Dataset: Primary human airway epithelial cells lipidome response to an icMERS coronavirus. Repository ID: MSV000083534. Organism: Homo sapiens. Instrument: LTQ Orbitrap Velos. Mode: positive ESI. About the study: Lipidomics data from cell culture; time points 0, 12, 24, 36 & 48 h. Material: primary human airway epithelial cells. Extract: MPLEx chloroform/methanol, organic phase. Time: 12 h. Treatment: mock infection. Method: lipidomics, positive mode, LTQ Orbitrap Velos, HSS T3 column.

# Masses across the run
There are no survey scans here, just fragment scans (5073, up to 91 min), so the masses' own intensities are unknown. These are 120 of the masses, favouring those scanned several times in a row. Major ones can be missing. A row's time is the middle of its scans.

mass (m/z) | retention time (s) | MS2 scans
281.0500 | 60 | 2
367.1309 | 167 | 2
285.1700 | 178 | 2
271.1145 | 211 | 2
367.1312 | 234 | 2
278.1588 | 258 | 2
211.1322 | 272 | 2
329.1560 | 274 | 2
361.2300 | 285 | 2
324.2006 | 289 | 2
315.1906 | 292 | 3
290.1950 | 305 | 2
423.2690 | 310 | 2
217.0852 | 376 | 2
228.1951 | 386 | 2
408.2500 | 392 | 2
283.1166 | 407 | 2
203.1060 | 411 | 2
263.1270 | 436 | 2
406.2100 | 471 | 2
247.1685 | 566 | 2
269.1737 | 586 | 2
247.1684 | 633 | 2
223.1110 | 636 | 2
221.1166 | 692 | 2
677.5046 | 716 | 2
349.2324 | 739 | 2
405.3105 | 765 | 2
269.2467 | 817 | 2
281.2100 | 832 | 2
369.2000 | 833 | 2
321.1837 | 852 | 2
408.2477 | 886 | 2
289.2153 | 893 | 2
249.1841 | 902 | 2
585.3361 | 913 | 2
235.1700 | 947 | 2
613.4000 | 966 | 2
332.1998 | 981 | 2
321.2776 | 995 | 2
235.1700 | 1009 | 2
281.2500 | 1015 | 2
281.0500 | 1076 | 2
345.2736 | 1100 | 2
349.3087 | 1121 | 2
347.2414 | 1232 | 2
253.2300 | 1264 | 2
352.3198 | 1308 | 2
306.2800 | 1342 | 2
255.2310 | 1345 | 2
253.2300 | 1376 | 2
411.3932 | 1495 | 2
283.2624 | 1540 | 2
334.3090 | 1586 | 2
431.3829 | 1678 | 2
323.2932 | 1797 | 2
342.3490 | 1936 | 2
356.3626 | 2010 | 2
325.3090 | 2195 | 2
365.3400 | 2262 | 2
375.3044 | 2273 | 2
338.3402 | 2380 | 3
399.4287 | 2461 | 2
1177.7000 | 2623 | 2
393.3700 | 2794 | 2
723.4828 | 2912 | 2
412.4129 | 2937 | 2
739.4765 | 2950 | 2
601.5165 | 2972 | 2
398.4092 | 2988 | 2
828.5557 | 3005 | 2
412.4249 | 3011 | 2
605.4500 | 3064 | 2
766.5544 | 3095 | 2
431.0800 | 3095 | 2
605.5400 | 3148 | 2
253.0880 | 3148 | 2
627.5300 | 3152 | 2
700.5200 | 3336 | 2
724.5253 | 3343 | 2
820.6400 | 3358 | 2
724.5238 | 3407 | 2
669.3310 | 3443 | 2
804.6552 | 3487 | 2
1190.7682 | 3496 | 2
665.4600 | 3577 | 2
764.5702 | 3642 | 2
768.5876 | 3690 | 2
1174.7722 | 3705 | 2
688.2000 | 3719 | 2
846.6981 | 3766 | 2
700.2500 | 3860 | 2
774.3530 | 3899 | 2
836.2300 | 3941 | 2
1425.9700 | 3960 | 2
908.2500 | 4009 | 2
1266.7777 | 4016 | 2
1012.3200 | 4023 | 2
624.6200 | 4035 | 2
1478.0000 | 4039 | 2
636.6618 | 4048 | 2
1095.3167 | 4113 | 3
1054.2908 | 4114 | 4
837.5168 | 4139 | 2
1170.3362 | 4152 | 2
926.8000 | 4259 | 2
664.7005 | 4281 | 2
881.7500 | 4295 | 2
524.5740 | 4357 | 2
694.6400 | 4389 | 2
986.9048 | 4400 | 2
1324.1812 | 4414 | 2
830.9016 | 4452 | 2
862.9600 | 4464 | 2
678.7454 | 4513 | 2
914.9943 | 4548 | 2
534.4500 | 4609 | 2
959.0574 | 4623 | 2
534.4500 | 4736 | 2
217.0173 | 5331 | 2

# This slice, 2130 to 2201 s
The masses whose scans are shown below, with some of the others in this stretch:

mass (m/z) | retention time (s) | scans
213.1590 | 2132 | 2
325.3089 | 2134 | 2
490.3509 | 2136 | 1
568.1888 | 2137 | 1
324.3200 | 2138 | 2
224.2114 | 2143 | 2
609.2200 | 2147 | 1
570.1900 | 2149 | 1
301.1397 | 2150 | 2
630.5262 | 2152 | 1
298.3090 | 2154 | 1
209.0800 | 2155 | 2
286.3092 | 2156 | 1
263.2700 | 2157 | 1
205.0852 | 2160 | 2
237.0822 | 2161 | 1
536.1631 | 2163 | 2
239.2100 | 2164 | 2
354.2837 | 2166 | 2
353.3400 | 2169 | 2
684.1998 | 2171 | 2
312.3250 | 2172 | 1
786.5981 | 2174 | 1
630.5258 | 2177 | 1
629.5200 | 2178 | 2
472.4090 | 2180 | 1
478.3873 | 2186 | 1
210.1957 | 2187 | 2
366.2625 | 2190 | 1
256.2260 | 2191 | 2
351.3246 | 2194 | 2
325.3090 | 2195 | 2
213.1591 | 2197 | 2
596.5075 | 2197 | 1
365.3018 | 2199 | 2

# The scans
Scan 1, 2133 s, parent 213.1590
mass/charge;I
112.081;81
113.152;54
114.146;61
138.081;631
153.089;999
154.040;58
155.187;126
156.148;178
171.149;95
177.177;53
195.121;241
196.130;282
Ion formula probably C11H21N2O2+. Some main peaks are unassigned, so the spectrum may be mixed.

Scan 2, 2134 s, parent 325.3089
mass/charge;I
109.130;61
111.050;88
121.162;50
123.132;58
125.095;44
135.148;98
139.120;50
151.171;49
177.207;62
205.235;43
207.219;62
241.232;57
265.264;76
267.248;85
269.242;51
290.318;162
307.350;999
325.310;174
Composition C21H41O2+; not identified further. This scan alone may not settle the call. Some main peaks are unassigned, so the spectrum may be mixed.

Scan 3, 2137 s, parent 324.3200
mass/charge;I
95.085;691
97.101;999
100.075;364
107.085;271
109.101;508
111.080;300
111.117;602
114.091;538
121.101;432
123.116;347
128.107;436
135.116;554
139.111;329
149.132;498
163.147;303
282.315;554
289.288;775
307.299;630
Fragments with one fitting formula: 114.091 C6H12NO+, 111.117 C8H15+, 109.101 C8H13+, 97.101 C7H13+, 95.085 C7H11+. No confident formula. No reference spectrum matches.

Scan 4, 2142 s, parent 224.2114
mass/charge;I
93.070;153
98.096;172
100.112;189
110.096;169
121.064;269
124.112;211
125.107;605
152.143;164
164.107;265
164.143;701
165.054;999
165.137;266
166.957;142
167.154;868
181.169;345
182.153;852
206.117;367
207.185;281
Neutral losses: NH3 to 207.185, C3H9N to 165.137. Assigned product ions: 167.154 C10H19N2+, 164.143 C11H18N+, 125.107 C7H13N2+. Likely formula C13H25N3 ([M+H]+, ion C13H26N3+).
Chance of each structure for C13H25N3 [M+H]+: CC(C)C1N2CC3(C)CN1CC(C)(C2)C3N 11%; something else 89%

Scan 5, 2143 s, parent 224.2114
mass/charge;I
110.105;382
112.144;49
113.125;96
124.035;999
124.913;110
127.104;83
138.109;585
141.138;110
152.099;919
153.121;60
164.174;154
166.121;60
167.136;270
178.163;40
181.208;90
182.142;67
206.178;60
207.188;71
Composition C13H26N3+; not identified further. This scan alone may not settle the call. Some main peaks are unassigned, so the spectrum may be mixed.

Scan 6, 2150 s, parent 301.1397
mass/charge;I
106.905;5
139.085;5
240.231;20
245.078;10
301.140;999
Neutral losses: C4H8 to 245.078. Ion formula probably C16H22NaO4+.

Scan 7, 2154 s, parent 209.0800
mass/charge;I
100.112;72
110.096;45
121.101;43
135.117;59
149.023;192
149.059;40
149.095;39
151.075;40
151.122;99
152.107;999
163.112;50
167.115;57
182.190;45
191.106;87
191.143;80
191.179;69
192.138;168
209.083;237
Fragment formulas: 151.075 C9H11O2+, 149.023 C8H5O3+, 121.101 C9H13+. Ion formula probably C11H13O4+.

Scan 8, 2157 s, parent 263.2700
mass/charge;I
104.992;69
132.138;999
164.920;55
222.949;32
Ion formula probably C14H35N2O2+.

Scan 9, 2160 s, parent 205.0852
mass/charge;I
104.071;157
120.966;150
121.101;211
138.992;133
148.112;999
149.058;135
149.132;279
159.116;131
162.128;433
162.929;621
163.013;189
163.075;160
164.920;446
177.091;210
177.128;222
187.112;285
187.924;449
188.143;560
Neutral losses: CO to 177.091, C2H2O to 163.075. Ion formula probably C12H13O3+. The call may need more than this one scan.

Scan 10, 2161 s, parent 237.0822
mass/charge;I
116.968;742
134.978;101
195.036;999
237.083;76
Likely inorganic or metal-containing ion.

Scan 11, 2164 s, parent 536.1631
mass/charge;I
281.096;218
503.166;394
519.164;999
Likely siloxane background ion. This scan alone may not settle the call.

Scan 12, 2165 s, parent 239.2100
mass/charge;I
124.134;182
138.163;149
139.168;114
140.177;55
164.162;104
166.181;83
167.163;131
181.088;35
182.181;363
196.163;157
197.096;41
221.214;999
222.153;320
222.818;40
Composition C14H27N2O+; not identified further. This scan alone may not settle the call. Some main peaks are unassigned, so the spectrum may be mixed.

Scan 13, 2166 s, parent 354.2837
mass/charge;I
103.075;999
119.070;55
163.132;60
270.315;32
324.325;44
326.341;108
Assigned product ions: 163.132 C8H19O3+, 119.070 C5H11O3+, 103.075 C5H11O2+. Ion formula probably C17H40NO6+. Likely class: Organooxygen compounds.
Chance of each structure for C17H36O6 [M+NH4]+: CCCCOCCOCCOCOCCOCCOCCCC 30%; something else 70%

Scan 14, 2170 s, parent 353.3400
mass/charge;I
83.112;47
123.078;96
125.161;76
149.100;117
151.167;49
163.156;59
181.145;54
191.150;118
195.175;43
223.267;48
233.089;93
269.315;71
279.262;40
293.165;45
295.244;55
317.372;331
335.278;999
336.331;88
Composition C23H45O2+; not identified further. This scan alone may not settle the call. Some main peaks are unassigned, so the spectrum may be mixed.

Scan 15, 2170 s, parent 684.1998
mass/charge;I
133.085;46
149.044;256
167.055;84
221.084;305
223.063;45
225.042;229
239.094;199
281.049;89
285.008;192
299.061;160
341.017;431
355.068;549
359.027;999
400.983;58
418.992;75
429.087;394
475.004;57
Likely siloxane background ion.

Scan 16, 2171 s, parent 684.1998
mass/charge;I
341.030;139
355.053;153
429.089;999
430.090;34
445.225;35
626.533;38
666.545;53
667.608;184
Likely siloxane background ion. This scan alone may not settle the call.

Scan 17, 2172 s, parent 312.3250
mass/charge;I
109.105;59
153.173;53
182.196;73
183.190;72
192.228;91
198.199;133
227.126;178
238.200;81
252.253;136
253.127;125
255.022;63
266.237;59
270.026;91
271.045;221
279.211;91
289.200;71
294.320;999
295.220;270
Ion formula probably C20H42NO+.

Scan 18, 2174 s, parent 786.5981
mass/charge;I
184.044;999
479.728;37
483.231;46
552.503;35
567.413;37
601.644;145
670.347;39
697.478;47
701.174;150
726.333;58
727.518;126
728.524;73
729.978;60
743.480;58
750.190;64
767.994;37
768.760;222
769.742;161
Ion formula probably C44H85NO8P+.

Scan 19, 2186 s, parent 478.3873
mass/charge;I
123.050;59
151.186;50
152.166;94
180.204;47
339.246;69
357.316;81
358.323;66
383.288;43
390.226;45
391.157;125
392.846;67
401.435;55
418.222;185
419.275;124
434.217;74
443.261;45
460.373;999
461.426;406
Ion formula probably C29H52NO4+.

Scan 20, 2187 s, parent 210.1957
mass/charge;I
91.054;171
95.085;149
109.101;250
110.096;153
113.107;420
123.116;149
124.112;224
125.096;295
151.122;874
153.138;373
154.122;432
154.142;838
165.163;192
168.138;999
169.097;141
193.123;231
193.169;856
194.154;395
Neutral losses: NH3 to 193.169, C3H9N to 151.122. Composition C12H24N3+; not identified further. This scan alone may not settle the call.

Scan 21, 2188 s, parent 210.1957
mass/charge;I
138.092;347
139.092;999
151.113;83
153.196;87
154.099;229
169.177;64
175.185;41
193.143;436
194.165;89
Composition C12H24N3+; not identified further. This scan alone may not settle the call. Some main peaks are unassigned, so the spectrum may be mixed.

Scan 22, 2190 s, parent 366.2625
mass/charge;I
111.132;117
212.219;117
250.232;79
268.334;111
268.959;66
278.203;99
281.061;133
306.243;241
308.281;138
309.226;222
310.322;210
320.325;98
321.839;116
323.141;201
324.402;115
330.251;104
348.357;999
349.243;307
Neutral losses: C2H4O2 to 306.243. Ion formula probably C21H36NO4+. Some main peaks are unassigned, so the spectrum may be mixed.

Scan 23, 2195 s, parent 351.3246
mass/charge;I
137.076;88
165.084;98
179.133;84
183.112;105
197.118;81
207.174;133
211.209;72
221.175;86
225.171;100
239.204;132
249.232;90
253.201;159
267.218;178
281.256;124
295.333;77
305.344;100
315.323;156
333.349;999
Composition C23H43O2+; not identified further. This scan alone may not settle the call. Some main peaks are unassigned, so the spectrum may be mixed.

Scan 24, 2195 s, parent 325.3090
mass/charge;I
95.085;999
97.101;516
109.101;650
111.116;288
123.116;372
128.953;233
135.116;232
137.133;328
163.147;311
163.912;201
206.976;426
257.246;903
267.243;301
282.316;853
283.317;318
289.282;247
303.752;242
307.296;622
Neutral losses: C5H8 to 257.246. Likely formula C21H40O2 ([M+H]+, ion C21H41O2+). This scan alone may not settle the call.

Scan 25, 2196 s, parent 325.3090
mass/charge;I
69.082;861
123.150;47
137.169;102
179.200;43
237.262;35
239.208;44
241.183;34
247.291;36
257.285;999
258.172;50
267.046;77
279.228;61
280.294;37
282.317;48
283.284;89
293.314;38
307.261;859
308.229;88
Ion formula probably C21H41O2+. This scan alone may not settle the call. Some main peaks are unassigned, so the spectrum may be mixed.

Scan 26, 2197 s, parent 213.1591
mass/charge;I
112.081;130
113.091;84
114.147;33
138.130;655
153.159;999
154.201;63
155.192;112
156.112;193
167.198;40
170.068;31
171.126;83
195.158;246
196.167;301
Composition C11H21N2O2+; not identified further. This scan alone may not settle the call. Some main peaks are unassigned, so the spectrum may be mixed.

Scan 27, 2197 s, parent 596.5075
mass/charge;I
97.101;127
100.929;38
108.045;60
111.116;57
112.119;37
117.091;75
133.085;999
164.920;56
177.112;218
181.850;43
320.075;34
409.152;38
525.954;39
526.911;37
Fragments: 117.091 C6H13O2+, 111.116 C8H15+, 97.101 C7H13+. [M+NH4]+ of C32H66O8; a weak lead is CCCCCCCCCCCCCCCCCCOCCOCCOCCOCCOCCOCCOCCO or something close to it.

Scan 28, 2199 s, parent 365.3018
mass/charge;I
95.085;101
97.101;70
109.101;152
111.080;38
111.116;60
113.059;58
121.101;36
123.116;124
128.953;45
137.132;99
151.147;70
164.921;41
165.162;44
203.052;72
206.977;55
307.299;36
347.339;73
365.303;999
Fragments with one fitting formula: 151.147 C11H19+, 137.132 C10H17+, 123.116 C9H15+, 109.101 C8H13+, 95.085 C7H11+. No confident formula. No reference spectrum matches.

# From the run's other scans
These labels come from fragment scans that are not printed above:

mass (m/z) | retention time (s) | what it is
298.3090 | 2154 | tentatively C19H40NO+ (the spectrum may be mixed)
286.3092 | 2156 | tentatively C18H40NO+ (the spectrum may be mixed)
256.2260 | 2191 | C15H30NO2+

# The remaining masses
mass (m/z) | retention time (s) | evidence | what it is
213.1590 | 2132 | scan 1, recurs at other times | tentatively C11H21N2O2+ (the spectrum may be mixed) (perhaps background, or a peak's tail)
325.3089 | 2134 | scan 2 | probably C21H41O2+ (the spectrum may be mixed)
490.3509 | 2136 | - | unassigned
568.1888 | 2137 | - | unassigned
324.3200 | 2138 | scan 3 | unassigned
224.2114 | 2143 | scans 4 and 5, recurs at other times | probably C13H25N3 [M+H]+ (perhaps background, or a peak's tail)
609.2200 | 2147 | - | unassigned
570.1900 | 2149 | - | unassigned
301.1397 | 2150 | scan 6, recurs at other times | tentatively C16H22NaO4+ (perhaps background, or a peak's tail)
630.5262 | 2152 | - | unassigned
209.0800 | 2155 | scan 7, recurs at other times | tentatively C11H13O4+ (perhaps background, or a peak's tail)
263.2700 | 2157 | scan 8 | tentatively C14H35N2O2+
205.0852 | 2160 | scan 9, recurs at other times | tentatively C12H13O3+ (perhaps background, or a peak's tail)
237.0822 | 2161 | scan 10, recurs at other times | probably an inorganic or metal-containing ion (perhaps background, or a peak's tail)
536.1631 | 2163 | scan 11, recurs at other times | probably a siloxane background ion (perhaps background, or a peak's tail)
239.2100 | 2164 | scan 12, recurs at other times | probably C14H27N2O+ (the spectrum may be mixed) (perhaps background, or a peak's tail)
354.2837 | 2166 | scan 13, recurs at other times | tentatively C17H40NO6+ (perhaps background, or a peak's tail)
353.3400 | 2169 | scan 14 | probably C23H45O2+ (the spectrum may be mixed)
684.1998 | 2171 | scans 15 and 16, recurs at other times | probably a siloxane background ion (perhaps background, or a peak's tail)
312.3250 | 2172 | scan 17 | tentatively C20H42NO+
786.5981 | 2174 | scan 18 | tentatively C44H85NO8P+
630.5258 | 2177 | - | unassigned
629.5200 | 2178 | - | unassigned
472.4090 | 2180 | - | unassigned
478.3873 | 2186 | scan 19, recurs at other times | tentatively C29H52NO4+ (perhaps background, or a peak's tail)
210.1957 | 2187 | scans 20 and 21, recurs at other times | probably C12H24N3+ (perhaps background, or a peak's tail)
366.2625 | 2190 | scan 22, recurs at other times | tentatively C21H36NO4+ (the spectrum may be mixed) (perhaps background, or a peak's tail)
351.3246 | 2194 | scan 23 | probably C23H43O2+ (the spectrum may be mixed)
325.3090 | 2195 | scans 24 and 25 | probably C21H40O2 [M+H]+
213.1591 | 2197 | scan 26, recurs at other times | probably C11H21N2O2+ (the spectrum may be mixed) (perhaps background, or a peak's tail)
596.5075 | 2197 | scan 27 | tentatively CCCCCCCCCCCCCCCCCCOCCOCCOCCOCCOCCOCCOCCO or an isomer, C32H66O8 [M+NH4]+, usually a lab contaminant
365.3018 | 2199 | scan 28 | unassigned